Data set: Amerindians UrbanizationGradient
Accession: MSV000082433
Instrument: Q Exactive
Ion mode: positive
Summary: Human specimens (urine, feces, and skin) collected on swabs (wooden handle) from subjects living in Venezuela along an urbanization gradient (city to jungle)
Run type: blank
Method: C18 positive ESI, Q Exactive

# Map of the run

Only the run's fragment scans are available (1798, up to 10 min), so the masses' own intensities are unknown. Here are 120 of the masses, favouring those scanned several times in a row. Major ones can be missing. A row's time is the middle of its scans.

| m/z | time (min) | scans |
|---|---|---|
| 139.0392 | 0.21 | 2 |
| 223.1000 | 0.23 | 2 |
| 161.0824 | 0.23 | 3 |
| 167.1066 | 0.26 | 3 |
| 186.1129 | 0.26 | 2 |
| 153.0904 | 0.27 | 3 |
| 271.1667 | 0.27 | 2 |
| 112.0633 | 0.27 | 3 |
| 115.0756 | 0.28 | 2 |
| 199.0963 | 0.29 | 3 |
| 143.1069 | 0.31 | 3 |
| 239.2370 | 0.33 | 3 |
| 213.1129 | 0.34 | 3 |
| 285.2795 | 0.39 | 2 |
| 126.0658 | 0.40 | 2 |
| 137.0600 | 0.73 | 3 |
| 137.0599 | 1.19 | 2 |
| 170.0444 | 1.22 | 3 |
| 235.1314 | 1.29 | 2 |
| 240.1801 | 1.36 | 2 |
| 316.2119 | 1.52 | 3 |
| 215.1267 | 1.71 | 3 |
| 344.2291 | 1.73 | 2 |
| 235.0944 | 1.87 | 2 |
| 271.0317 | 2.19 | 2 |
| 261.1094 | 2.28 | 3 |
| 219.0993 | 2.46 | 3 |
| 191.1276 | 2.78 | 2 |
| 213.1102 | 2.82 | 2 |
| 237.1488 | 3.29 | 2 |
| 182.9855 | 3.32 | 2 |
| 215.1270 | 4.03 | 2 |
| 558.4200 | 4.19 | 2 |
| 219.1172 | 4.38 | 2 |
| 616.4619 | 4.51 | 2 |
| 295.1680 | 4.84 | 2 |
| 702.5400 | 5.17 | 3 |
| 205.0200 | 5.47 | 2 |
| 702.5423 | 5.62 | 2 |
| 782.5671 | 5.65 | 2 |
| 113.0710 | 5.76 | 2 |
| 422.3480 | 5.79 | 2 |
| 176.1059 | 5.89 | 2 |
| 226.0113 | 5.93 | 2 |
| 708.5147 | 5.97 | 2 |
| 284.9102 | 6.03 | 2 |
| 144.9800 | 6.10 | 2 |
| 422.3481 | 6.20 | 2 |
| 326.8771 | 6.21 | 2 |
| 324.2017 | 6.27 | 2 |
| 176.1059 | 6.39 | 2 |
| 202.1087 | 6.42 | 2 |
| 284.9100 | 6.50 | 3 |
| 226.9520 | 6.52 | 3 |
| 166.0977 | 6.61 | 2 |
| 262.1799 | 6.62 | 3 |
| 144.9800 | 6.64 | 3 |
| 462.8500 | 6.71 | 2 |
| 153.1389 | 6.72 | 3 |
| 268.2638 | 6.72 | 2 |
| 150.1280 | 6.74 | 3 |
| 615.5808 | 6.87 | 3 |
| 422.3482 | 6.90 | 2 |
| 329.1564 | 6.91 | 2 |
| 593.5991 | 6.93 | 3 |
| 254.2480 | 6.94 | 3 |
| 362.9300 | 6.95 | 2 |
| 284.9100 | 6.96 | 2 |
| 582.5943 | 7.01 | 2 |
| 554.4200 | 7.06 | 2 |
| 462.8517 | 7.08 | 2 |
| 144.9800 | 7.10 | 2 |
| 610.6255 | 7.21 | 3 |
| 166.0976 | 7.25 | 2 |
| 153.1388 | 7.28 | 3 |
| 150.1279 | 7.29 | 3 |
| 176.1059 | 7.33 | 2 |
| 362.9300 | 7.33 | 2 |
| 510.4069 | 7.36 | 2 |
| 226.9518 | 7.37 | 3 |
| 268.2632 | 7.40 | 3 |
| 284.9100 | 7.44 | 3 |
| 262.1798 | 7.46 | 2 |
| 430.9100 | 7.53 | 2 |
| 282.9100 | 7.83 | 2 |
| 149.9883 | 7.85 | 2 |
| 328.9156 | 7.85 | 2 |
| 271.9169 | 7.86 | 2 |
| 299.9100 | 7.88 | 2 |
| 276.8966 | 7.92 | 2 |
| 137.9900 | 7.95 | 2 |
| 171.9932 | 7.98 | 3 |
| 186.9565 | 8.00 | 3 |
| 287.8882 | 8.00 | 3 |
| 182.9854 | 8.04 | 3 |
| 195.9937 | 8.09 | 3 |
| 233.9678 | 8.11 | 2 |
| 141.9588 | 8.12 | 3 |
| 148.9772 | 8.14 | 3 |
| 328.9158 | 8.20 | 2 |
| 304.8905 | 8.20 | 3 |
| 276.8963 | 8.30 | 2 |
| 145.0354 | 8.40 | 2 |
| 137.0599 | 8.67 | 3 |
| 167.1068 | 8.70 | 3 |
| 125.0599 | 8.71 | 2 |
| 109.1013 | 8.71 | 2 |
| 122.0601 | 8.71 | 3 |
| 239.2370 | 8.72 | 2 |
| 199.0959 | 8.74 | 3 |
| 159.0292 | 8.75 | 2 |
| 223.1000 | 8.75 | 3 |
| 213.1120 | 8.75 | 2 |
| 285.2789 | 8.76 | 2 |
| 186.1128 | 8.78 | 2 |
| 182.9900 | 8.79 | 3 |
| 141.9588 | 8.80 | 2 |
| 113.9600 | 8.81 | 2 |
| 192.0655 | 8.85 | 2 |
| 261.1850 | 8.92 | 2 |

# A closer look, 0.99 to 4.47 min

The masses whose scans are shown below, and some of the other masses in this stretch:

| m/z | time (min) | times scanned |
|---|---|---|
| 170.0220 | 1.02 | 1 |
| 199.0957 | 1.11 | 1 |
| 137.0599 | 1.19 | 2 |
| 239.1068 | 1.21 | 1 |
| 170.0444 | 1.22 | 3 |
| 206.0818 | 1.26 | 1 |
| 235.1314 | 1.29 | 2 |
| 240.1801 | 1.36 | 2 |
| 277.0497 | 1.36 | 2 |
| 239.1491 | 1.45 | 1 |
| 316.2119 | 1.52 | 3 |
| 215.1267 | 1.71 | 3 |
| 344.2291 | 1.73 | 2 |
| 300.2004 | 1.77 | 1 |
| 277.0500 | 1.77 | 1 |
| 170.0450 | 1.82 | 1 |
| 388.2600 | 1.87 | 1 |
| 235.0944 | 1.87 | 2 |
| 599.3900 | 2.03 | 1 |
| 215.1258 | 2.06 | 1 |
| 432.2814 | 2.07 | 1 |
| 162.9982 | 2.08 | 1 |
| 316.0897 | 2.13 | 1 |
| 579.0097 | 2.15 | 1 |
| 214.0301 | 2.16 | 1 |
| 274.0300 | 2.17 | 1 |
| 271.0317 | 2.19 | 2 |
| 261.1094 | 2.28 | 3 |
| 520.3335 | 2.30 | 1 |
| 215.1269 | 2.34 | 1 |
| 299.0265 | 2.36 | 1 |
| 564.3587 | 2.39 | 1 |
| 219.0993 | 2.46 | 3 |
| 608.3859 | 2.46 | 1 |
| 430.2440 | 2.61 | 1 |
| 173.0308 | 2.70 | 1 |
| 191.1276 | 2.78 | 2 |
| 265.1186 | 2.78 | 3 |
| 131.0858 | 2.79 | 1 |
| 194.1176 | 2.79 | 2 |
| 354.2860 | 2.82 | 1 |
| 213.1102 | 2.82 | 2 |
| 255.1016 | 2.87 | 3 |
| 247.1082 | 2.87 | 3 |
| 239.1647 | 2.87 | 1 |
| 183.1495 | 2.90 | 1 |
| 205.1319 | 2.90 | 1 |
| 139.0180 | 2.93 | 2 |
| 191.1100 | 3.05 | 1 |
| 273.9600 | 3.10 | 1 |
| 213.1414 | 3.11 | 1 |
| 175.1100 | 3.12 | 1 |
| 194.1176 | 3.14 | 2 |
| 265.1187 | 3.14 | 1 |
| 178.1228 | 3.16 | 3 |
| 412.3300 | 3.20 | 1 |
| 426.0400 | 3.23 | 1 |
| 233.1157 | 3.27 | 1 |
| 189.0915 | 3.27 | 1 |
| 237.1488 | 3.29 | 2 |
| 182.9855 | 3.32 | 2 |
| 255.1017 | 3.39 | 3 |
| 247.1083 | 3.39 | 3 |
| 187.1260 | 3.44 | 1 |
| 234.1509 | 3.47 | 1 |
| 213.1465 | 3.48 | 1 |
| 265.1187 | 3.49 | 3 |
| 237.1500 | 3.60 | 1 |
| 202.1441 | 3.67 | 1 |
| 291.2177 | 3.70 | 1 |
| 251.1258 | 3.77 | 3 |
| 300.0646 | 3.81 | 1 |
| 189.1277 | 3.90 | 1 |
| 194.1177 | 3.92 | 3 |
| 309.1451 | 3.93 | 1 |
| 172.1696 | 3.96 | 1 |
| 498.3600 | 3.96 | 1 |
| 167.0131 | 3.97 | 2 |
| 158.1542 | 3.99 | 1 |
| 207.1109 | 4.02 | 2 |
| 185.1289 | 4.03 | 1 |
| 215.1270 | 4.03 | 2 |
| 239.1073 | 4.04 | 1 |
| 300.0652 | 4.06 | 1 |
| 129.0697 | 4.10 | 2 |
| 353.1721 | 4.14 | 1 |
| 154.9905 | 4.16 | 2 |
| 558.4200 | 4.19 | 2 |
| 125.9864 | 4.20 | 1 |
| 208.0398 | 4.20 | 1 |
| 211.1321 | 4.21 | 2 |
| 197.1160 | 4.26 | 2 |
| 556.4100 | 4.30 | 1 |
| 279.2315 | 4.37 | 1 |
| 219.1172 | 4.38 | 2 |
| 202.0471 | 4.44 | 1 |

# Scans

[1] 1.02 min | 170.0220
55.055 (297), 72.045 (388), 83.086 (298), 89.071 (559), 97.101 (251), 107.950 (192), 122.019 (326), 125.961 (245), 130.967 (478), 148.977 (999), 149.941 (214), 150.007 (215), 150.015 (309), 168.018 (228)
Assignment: Mass differences fit HF to 150.015, CH4S to 122.019, H3PO4 to 72.045. Low-mass fragments fit 72.045 C3H6NO+.

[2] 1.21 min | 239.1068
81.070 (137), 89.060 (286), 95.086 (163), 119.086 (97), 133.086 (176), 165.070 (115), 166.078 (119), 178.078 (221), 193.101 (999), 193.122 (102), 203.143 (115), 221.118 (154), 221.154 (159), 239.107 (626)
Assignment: Ion C16H15O2+, likely [M+H]+ of C16H14O2; structure open. Confidence 0.75.
Peak formulas, by exact mass:
- m/z 81.070 C6H9+
- m/z 119.086 C9H11+
- m/z 165.070 C13H9+ (loss of C3H6O2)
- m/z 166.078 C13H10+•
- m/z 178.078 C14H10+•
- m/z 193.101 C15H13+ (loss of CH2O2)
- m/z 239.107 C16H15O2+ (precursor)
Ranked candidates:
- 13% Cicloprofen, CC(C(=O)O)c1ccc2c(c1)Cc1ccccc1-2 as [M+H]+
- 5% 2-[4-[hydroxy(phenyl)methyl]phenyl]propanoic acid, CC(C(=O)O)c1ccc(C(O)c2ccccc2)cc1 as [M+H-H2O]+
- 82% other

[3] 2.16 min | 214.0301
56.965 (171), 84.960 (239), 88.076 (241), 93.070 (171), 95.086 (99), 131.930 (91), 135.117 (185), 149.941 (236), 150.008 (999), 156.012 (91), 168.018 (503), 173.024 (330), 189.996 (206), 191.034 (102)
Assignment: Unknown.

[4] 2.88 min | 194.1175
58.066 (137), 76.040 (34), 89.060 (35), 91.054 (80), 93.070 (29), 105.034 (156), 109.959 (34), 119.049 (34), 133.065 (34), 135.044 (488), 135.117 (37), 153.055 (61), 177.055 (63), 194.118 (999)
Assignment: Composition C11H16NO2+; not identified further. Confidence 0.97.
Peak formulas, by exact mass:
- m/z 58.066 C3H8N+
- m/z 76.040 C2H6NO2+
- m/z 91.054 C7H7+
- m/z 93.070 C7H9+
- m/z 105.034 C7H5O+ (loss of C4H11NO)
- m/z 119.049 C8H7O+ (loss of C3H9NO)
- m/z 133.065 C9H9O+ (loss of C2H7NO)
- m/z 135.044 C8H7O2+ (loss of C3H9N)
- m/z 135.117 C10H15+ (loss of CHNO2)
- m/z 194.118 C11H16NO2+ (precursor)

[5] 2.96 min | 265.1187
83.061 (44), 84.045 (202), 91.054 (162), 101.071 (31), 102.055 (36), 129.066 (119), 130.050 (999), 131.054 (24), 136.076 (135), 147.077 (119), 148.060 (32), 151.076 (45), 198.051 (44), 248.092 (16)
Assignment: C13H16N2O4, seen as [M+H]+. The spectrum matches Phenylacetylglutamine, O=C(O)C(CCC(N)=O)NC(=O)Cc1ccccc1 (MSI level 2).
Peak formulas, by exact mass:
- m/z 83.061 C4H7N2+
- m/z 84.045 C4H6NO+
- m/z 91.054 C7H7+ benzyl/tropylium
- m/z 101.071 C4H9N2O+
- m/z 102.055 C4H8NO2+
- m/z 129.066 C5H9N2O2+
- m/z 130.050 C5H8NO3+ from *C(CCC(N)=O)C(=O)O
- m/z 136.076 C8H10NO+ from *NC(=O)Cc1ccccc1
- m/z 147.077 C5H11N2O3+ from *NC(CCC(N)=O)C(=O)O
- m/z 248.092 C13H14NO4+ (loss of NH3)

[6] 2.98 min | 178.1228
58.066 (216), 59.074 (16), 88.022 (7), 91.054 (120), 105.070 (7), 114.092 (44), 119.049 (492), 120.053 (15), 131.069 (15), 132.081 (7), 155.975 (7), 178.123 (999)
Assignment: Composition C11H16NO+; not identified further. Confidence 1.00. Likely class: Benzene and substituted derivatives.
Peak formulas, by exact mass:
- m/z 58.066 C3H8N+
- m/z 91.054 C7H7+ (loss of C4H9NO)
- m/z 114.092 C6H12NO+ (loss of C5H4)
- m/z 119.049 C8H7O+ (loss of C3H9N)
- m/z 178.123 C11H16NO+ (precursor)
Ranked candidates for C11H16NO [M]+:
- 31% (3-formylphenyl)methyl-trimethylazanium, C[N+](C)(C)Cc1cccc(C=O)c1
- 27% (2-formylphenyl)methyl-trimethylazanium, C[N+](C)(C)Cc1ccccc1C=O
- 16% trimethyl(phenacyl)azanium, C[N+](C)(C)CC(=O)c1ccccc1
- 4% (4-formylphenyl)methyl-trimethylazanium, C[N+](C)(C)Cc1ccc(C=O)cc1
- 22% other

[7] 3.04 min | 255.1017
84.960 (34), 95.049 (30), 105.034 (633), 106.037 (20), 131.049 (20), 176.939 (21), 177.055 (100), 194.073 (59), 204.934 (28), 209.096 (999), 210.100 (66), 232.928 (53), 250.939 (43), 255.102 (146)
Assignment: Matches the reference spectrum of Ketoprofen. Formula C16H14O3, ion [M+H]+, structure CC(C(=O)O)c1cccc(C(=O)c2ccccc2)c1.
Peak formulas, by exact mass:
- m/z 105.034 C7H5O+ benzoyl
- m/z 131.049 C9H7O+
- m/z 177.055 C10H9O3+ from *C(=O)c1cccc(C(C)C(=O)O)c1
- m/z 209.096 C15H13O+ (loss of CH2O2)
- m/z 255.102 C16H15O3+ (precursor)

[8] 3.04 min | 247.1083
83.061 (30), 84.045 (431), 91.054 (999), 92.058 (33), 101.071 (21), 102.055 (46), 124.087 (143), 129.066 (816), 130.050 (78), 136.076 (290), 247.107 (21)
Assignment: [M+H]+ of Antineoplaston A10 (C13H14N2O3); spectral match. O=C1CCC(NC(=O)Cc2ccccc2)C(=O)N1. Class: Organic acids and derivatives / Carboxylic acids and derivatives.
Peak formulas, by exact mass:
- m/z 83.061 C4H7N2+
- m/z 84.045 C4H6NO+
- m/z 91.054 C7H7+ benzyl/tropylium
- m/z 101.071 C4H9N2O+
- m/z 129.066 C5H9N2O2+ from *NC1CCC(=O)NC1=O
- m/z 136.076 C8H10NO+ from *NC(=O)Cc1ccccc1
- m/z 247.107 C13H15N2O3+ (precursor)

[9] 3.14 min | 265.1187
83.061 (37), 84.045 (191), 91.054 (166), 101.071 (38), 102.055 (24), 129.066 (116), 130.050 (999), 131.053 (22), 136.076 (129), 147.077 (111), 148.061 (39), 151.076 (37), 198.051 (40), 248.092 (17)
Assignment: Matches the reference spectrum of Phenylacetylglutamine. Formula C13H16N2O4, ion [M+H]+, structure c1ccccc1CC(=O)NC(CCC(N)=O)C(=O)O. (Organic acids and derivatives / Carboxylic acids and derivatives).
Peak formulas, by exact mass:
- m/z 83.061 C4H7N2+
- m/z 84.045 C4H6NO+
- m/z 91.054 C7H7+ benzyl/tropylium
- m/z 101.071 C4H9N2O+
- m/z 102.055 C4H8NO2+
- m/z 129.066 C5H9N2O2+
- m/z 130.050 C5H8NO3+ from *C(CCC(N)=O)C(=O)O
- m/z 136.076 C8H10NO+ from *NC(=O)Cc1ccccc1
- m/z 147.077 C5H11N2O3+ from *NC(CCC(N)=O)C(=O)O
- m/z 248.092 C13H14NO4+ (loss of NH3)

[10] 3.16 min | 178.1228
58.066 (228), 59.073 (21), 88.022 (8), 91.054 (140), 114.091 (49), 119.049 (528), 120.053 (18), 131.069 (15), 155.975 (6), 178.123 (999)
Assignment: Composition C11H16NO+; not identified further. Confidence 1.00.
Peak formulas, by exact mass:
- m/z 58.066 C3H8N+
- m/z 91.054 C7H7+ (loss of C4H9NO)
- m/z 114.091 C6H12NO+ (loss of C5H4)
- m/z 119.049 C8H7O+ (loss of C3H9N)
- m/z 178.123 C11H16NO+ (precursor)

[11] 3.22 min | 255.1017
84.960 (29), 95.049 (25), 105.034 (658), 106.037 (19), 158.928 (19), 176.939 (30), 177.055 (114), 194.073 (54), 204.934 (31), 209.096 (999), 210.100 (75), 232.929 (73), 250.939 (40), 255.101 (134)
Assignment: [M+H]+ of Ketoprofen (C16H14O3); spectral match. CC(C(=O)O)c1cccc(C(=O)c2ccccc2)c1. (Benzene and substituted derivatives).
Peak formulas, by exact mass:
- m/z 105.034 C7H5O+ benzoyl
- m/z 177.055 C10H9O3+ from *C(=O)c1cccc(C(C)C(=O)O)c1
- m/z 209.096 C15H13O+ (loss of CH2O2)
- m/z 255.101 C16H15O3+ (precursor)

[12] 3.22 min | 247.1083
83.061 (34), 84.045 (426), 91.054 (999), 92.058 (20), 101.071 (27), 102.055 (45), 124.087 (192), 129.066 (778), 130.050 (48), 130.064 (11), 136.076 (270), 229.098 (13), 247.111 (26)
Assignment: Antineoplaston A10, C13H14N2O3, [M+H]+, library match (level 2). SMILES c1(CC(=O)NC2CCC(=O)NC2=O)ccccc1 A positional isomer or stereoisomer could give the same spectrum.
Peak formulas, by exact mass:
- m/z 83.061 C4H7N2+
- m/z 84.045 C4H6NO+
- m/z 91.054 C7H7+ benzyl/tropylium
- m/z 101.071 C4H9N2O+
- m/z 129.066 C5H9N2O2+ from *NC1CCC(=O)NC1=O
- m/z 136.076 C8H10NO+ from *NC(=O)Cc1ccccc1
- m/z 229.098 C13H13N2O2+ (loss of H2O)
- m/z 247.111 C13H15N2O3+ (precursor)

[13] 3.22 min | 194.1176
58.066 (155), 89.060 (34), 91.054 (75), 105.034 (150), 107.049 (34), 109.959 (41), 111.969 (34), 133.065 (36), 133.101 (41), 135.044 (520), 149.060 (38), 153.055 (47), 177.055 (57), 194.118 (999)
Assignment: Composition C11H16NO2+; not identified further. Confidence 0.97.
Peak formulas, by exact mass:
- m/z 58.066 C3H8N+
- m/z 91.054 C7H7+
- m/z 105.034 C7H5O+ (loss of C4H11NO)
- m/z 107.049 C7H7O+ (loss of C4H9NO)
- m/z 133.065 C9H9O+ (loss of C2H7NO)
- m/z 133.101 C10H13+ (loss of CH3NO2)
- m/z 135.044 C8H7O2+ (loss of C3H9N)
- m/z 149.060 C9H9O2+ (loss of C2H7N)
- m/z 194.118 C11H16NO2+ (precursor)

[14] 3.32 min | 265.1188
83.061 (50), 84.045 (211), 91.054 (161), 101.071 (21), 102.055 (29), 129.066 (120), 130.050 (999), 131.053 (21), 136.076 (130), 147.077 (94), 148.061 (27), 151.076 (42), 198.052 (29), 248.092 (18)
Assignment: [M+H]+ of Phenylacetylglutamine (C13H16N2O4); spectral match. NC(=O)CCC(NC(=O)Cc1ccccc1)C(=O)O. Class: Organic acids and derivatives > Carboxylic acids and derivatives.
Peak formulas, by exact mass:
- m/z 83.061 C4H7N2+
- m/z 84.045 C4H6NO+
- m/z 91.054 C7H7+ benzyl/tropylium
- m/z 101.071 C4H9N2O+
- m/z 102.055 C4H8NO2+
- m/z 129.066 C5H9N2O2+
- m/z 130.050 C5H8NO3+ from *C(CCC(N)=O)C(=O)O
- m/z 136.076 C8H10NO+ from *NC(=O)Cc1ccccc1
- m/z 147.077 C5H11N2O3+ from *NC(CCC(N)=O)C(=O)O
- m/z 248.092 C13H14NO4+ (loss of NH3)

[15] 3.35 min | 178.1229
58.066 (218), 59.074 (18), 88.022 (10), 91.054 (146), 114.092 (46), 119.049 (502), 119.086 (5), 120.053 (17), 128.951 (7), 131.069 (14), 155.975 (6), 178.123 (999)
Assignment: Composition C11H16NO+; not identified further. Confidence 1.00. Likely class: Benzene and substituted derivatives.
Peak formulas, by exact mass:
- m/z 58.066 C3H8N+
- m/z 91.054 C7H7+ (loss of C4H9NO)
- m/z 114.092 C6H12NO+ (loss of C5H4)
- m/z 119.049 C8H7O+ (loss of C3H9N)
- m/z 178.123 C11H16NO+ (precursor)
Ranked candidates for C11H16NO [M]+:
- 31% (3-formylphenyl)methyl-trimethylazanium, C[N+](C)(C)Cc1cccc(C=O)c1
- 27% (2-formylphenyl)methyl-trimethylazanium, C[N+](C)(C)Cc1ccccc1C=O
- 16% trimethyl(phenacyl)azanium, C[N+](C)(C)CC(=O)c1ccccc1
- 4% (4-formylphenyl)methyl-trimethylazanium, C[N+](C)(C)Cc1ccc(C=O)cc1
- 22% other

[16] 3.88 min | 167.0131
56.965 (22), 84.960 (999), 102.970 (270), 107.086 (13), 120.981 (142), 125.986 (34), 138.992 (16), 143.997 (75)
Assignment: Likely calcium adduct ion: CaC5H7N2O2+. Confidence 0.89.

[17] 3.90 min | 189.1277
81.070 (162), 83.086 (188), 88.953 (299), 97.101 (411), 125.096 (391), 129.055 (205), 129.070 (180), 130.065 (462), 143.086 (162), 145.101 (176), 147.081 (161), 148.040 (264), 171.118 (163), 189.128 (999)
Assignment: Composition C13H17O+; not identified further. Confidence 0.99.
Peak formulas, by exact mass:
- m/z 81.070 C6H9+
- m/z 83.086 C6H11+
- m/z 97.101 C7H13+ (loss of C6H4O)
- m/z 125.096 C8H13O+ (loss of C5H4)
- m/z 129.070 C10H9+ (loss of C3H8O)
- m/z 143.086 C11H11+ (loss of C2H6O)
- m/z 145.101 C11H13+ (loss of C2H4O)
- m/z 147.081 C10H11O+ (loss of C3H6)
- m/z 171.118 C13H15+ (loss of H2O)
- m/z 189.128 C13H17O+ (precursor)

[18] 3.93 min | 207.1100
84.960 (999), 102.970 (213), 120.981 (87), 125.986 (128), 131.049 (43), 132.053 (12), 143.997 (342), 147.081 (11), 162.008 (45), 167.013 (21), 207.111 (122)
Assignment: Best ion formula, uncertain: C9H16N2NaO2+. This ion alone may not settle the call. Much of the strong signal is not assigned to this ion.

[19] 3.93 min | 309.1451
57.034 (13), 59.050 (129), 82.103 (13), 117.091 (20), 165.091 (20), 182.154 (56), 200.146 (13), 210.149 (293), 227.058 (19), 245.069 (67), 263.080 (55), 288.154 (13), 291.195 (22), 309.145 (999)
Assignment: Best ion formula, uncertain: C15H21N2O5+. The call may need more than this one scan. Confidence 0.70.
Peak formulas, by exact mass:
- m/z 57.034 C3H5O+
- m/z 59.050 C3H7O+
- m/z 117.091 C6H13O2+
- m/z 165.091 C10H13O2+
- m/z 210.149 C12H20NO2+ (loss of C3HNO3)
- m/z 245.069 C13H11NO4+•
- m/z 263.080 C13H13NO5+•
- m/z 309.145 C15H21N2O5+ (precursor)

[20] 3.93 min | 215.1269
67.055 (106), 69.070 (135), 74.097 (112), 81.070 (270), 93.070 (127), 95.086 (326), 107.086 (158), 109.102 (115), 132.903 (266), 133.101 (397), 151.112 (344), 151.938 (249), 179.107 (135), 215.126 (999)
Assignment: Mass differences fit CH2O2 + H2O to 151.112. Low-mass fragments fit 109.102 C8H13+, 107.086 C8H11+, 95.086 C7H11+, 93.070 C7H9+, 81.070 C6H9+, 74.097 C4H12N+, 69.070 C5H9+, 67.055 C5H7+.

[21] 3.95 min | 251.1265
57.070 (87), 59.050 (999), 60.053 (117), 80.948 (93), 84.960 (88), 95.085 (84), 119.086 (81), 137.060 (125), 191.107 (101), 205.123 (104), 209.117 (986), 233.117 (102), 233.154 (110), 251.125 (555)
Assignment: Mass differences fit H2O to 233.117. Low-mass fragments fit 119.086 C9H11+, 95.085 C7H11+, 59.050 C3H7O+, 57.070 C4H9+.

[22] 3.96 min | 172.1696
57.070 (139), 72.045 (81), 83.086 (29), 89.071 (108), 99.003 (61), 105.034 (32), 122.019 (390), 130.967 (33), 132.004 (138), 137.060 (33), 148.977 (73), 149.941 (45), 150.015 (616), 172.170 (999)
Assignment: Ion C10H22NO+, likely [M+H]+ of C10H21NO; structure open.

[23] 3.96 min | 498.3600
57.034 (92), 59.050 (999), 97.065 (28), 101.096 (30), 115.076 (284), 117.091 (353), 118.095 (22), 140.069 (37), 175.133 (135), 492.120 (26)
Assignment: Low-mass fragments fit 115.076 C6H11O2+, 59.050 C3H7O+, 57.034 C3H5O+. Ranked ion formulas (unconfirmed): C31H48NO4+ 0.49; C28H52NO4S+ 0.12.

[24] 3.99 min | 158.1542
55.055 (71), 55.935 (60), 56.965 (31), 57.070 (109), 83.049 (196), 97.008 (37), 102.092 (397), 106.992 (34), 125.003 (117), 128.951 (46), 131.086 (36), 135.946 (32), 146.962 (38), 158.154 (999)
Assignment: Ion C9H20NO+, likely [M+H]+ of C9H19NO; structure open. Confidence 0.88.
Peak formulas, by exact mass:
- m/z 55.055 C4H7+
- m/z 57.070 C4H9+
- m/z 83.049 C5H7O+
- m/z 102.092 C5H12NO+ (loss of C4H8)
- m/z 158.154 C9H20NO+ (precursor)

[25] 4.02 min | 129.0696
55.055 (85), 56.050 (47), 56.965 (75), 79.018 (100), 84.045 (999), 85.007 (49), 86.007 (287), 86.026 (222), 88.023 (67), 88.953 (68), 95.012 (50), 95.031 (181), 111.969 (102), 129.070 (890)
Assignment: Best ion formula, uncertain: C10H9+. Much of the strong signal is not assigned to this ion.

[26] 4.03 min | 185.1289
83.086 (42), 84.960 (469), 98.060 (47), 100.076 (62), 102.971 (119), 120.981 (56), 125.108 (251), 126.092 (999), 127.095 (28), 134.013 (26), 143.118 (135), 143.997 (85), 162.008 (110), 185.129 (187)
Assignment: Ion C9H17N2O2+, likely [M+H]+ of C9H16N2O2; structure open. Confidence 0.87.
Peak formulas, by exact mass:
- m/z 83.086 C6H11+
- m/z 98.060 C5H8NO+ (loss of C4H9NO)
- m/z 100.076 C5H10NO+ (loss of C4H7NO)
- m/z 125.108 C7H13N2+ (loss of C2H4O2)
- m/z 126.092 C7H12NO+ (loss of C2H5NO)
- m/z 143.118 C7H15N2O+ (loss of C2H2O)
- m/z 185.129 C9H17N2O2+ (precursor)
Ranked candidates for C9H16N2O2 [M+H]+:
- 51% N-[3-(2-oxopyrrolidin-1-yl)propyl]acetamide, CC(=O)NCCCN1CCCC1=O
- 49% other

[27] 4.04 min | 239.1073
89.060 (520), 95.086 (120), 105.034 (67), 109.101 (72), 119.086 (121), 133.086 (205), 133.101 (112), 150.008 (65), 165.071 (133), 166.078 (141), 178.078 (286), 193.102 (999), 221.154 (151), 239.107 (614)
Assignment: Ion C16H15O2+, likely [M+H]+ of C16H14O2; structure open. Confidence 0.75.
Peak formulas, by exact mass:
- m/z 105.034 C7H5O+
- m/z 119.086 C9H11+
- m/z 165.071 C13H9+ (loss of C3H6O2)
- m/z 166.078 C13H10+•
- m/z 178.078 C14H10+•
- m/z 193.102 C15H13+ (loss of CH2O2)
- m/z 239.107 C16H15O2+ (precursor)
Ranked candidates:
- 13% Cicloprofen, CC(C(=O)O)c1ccc2c(c1)Cc1ccccc1-2 as [M+H]+
- 5% 2-[4-[hydroxy(phenyl)methyl]phenyl]propanoic acid, CC(C(=O)O)c1ccc(C(O)c2ccccc2)cc1 as [M+H-H2O]+
- 82% other

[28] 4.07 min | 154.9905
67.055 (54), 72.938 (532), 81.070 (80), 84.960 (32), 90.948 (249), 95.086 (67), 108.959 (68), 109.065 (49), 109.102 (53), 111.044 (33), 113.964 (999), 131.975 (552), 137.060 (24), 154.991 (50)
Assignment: Reads as inorganic or metal-containing ion. Confidence 0.80.

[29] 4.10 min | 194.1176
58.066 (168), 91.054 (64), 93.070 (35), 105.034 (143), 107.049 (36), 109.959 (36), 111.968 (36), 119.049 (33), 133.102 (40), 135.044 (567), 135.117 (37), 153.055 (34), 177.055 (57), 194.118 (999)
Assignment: Ion C11H16NO2+, likely [M+H]+ of C11H15NO2; structure open. Confidence 0.71.
Peak formulas, by exact mass:
- m/z 58.066 C3H8N+
- m/z 91.054 C7H7+
- m/z 93.070 C7H9+
- m/z 105.034 C7H5O+ (loss of C4H11NO)
- m/z 107.049 C7H7O+ (loss of C4H9NO)
- m/z 119.049 C8H7O+ (loss of C3H9NO)
- m/z 133.102 C10H13+ (loss of CH3NO2)
- m/z 135.044 C8H7O2+ (loss of C3H9N)
- m/z 135.117 C10H15+ (loss of CHNO2)
- m/z 194.118 C11H16NO2+ (precursor)

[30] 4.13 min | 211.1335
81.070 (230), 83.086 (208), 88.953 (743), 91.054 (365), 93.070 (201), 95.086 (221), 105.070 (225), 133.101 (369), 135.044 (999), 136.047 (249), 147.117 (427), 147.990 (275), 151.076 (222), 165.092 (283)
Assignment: Mass differences fit C2H6O to 165.092, CH2O2 + H2O to 147.117. Low-mass fragments fit 165.092 C10H13O2+, 147.117 C11H15+, 133.101 C10H13+, 105.070 C8H9+, 95.086 C7H11+, 93.070 C7H9+, 91.054 C7H7+, 83.086 C6H11+, 81.070 C6H9+.

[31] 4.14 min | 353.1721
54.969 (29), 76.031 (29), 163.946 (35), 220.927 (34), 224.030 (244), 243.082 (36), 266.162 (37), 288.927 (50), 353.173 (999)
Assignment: Best ion formula, uncertain: C20H26NaO4+. A better scan would help confirm this.

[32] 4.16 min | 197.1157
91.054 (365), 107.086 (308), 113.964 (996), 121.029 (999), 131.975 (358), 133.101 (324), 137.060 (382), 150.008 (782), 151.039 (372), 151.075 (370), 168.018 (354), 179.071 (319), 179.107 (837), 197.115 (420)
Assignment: Best ion formula, uncertain: C9H18NaO3+. The call may need more than this one scan. Much of the strong signal is not assigned to this ion.

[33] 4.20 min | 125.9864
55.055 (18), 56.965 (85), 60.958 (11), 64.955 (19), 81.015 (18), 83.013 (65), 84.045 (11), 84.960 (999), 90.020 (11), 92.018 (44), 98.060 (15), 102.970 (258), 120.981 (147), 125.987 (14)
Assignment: Likely calcium adduct ion: CaC3H4NO2+. Confidence 0.65.

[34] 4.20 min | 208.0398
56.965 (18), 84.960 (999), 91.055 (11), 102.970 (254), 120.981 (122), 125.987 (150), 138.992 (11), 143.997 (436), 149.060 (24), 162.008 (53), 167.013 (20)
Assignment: Likely calcium adduct ion: CaC7H10N3O2+. Confidence 0.80.

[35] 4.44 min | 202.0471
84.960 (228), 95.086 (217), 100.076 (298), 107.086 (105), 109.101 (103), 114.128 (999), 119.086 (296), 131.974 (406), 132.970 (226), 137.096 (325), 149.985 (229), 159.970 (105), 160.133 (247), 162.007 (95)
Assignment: No confident match or formula.

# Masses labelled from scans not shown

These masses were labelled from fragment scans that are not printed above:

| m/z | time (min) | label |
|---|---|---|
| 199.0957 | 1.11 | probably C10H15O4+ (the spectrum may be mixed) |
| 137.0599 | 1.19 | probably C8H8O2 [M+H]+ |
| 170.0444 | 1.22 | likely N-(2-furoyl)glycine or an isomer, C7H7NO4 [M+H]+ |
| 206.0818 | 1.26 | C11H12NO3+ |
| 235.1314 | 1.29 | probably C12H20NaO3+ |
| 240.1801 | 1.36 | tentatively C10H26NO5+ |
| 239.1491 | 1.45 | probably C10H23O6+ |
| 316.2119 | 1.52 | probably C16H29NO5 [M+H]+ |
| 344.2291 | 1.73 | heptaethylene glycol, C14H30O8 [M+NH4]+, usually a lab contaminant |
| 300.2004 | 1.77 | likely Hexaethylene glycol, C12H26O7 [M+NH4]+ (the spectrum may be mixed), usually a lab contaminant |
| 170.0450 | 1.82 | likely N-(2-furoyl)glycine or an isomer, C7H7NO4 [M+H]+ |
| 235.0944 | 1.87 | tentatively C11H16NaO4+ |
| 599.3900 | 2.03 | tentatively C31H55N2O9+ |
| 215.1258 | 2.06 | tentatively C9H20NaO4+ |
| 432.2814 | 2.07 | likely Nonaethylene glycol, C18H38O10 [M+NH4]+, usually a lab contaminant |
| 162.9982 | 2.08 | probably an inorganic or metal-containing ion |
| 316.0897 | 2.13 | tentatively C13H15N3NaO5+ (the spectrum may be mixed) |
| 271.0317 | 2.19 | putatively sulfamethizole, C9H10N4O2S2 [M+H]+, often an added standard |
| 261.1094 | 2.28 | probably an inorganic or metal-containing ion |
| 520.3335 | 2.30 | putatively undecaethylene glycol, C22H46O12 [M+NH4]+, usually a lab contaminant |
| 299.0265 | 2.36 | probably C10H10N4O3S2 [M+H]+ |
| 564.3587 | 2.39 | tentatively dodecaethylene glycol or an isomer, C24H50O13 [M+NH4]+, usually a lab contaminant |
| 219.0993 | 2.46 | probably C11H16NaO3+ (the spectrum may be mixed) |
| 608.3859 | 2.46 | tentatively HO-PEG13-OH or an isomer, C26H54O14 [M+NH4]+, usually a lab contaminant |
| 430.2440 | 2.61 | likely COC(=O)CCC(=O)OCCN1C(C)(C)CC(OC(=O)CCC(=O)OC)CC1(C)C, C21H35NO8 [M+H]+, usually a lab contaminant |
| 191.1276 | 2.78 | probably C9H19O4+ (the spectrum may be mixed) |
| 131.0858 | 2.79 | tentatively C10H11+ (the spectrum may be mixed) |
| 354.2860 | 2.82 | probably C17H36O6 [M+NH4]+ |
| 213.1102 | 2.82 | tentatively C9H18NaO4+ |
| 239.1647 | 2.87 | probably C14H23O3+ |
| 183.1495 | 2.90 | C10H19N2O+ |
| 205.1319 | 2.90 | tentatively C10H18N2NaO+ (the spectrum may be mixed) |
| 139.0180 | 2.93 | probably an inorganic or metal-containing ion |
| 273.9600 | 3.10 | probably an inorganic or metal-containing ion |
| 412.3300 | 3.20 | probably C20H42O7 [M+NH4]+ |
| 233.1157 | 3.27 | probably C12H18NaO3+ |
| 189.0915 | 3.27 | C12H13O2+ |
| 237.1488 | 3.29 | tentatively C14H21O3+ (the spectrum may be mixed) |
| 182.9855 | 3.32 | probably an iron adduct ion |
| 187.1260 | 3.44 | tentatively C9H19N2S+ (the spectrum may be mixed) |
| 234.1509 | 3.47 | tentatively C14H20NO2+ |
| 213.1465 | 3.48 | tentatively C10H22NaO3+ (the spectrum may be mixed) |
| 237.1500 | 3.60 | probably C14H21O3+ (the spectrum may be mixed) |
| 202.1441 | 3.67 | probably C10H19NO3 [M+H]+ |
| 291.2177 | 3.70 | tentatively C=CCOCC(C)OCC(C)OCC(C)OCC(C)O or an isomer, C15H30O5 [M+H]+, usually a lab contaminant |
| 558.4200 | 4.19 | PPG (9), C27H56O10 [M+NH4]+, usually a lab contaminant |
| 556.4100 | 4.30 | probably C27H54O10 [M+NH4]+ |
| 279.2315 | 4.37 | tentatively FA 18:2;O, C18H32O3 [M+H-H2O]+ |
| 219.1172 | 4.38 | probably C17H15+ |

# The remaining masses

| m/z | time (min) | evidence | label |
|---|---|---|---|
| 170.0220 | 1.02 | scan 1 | no label |
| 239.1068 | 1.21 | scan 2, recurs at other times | probably C16H14O2 [M+H]+ (perhaps background, or a peak's tail) |
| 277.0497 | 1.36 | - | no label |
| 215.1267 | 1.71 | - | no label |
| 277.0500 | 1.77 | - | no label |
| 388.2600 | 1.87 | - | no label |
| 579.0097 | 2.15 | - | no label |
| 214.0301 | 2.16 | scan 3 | no label |
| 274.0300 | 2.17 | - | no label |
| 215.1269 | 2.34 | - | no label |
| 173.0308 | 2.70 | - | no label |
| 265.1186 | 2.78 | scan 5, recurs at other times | putatively Phenylacetylglutamine, C13H16N2O4 [M+H]+ (perhaps background, or a peak's tail) |
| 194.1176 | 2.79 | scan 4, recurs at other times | C11H16NO2+ (perhaps background, or a peak's tail) |
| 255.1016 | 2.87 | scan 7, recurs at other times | putatively Ketoprofen, C16H14O3 [M+H]+ (perhaps background, or a peak's tail) |
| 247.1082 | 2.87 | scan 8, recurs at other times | putatively Antineoplaston A10, C13H14N2O3 [M+H]+ (perhaps background, or a peak's tail) |
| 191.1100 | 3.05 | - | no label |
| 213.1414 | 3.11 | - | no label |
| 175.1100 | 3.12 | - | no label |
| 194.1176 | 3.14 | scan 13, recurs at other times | C11H16NO2+ (perhaps background, or a peak's tail) |
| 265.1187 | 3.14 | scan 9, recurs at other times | putatively Phenylacetylglutamine, C13H16N2O4 [M+H]+ (perhaps background, or a peak's tail) |
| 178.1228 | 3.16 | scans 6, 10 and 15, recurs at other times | C11H16NO+ (perhaps background, or a peak's tail) |
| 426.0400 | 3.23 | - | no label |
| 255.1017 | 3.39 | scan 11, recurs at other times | putatively Ketoprofen, C16H14O3 [M+H]+ (perhaps background, or a peak's tail) |
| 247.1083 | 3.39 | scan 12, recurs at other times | putatively Antineoplaston A10, C13H14N2O3 [M+H]+ (perhaps background, or a peak's tail) |
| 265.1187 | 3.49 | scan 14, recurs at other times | putatively Phenylacetylglutamine, C13H16N2O4 [M+H]+ (perhaps background, or a peak's tail) |
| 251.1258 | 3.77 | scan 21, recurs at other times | no label (perhaps background, or a peak's tail) |
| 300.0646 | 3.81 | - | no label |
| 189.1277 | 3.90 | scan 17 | C13H17O+ |
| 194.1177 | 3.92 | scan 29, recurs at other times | probably C11H15NO2 [M+H]+ (perhaps background, or a peak's tail) |
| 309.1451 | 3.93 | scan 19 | tentatively C15H21N2O5+ |
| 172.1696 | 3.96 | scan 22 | probably C10H21NO [M+H]+ |
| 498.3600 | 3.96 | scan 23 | no label |
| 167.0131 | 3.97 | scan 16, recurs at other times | probably a calcium adduct ion (perhaps background, or a peak's tail) |
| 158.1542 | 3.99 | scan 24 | probably C9H19NO [M+H]+ |
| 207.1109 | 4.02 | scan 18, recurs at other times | tentatively C9H16N2NaO2+ (the spectrum may be mixed) (perhaps background, or a peak's tail) |
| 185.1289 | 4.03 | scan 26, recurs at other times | probably C9H16N2O2 [M+H]+ (perhaps background, or a peak's tail) |
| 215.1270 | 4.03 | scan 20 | no label |
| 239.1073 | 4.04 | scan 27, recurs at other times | probably C16H14O2 [M+H]+ (perhaps background, or a peak's tail) |
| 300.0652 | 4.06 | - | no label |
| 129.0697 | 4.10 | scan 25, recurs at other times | tentatively C10H9+ (the spectrum may be mixed) (perhaps background, or a peak's tail) |
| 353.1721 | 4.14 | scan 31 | tentatively C20H26NaO4+ |
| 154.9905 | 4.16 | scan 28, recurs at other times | probably an inorganic or metal-containing ion (perhaps background, or a peak's tail) |
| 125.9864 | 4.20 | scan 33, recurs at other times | probably a calcium adduct ion (perhaps background, or a peak's tail) |
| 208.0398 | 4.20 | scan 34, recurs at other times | probably a calcium adduct ion (perhaps background, or a peak's tail) |
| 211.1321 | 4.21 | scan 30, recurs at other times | no label (perhaps background, or a peak's tail) |
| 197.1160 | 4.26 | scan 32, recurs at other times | tentatively C9H18NaO3+ (the spectrum may be mixed) (perhaps background, or a peak's tail) |
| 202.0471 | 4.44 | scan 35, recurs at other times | no label (perhaps background, or a peak's tail) |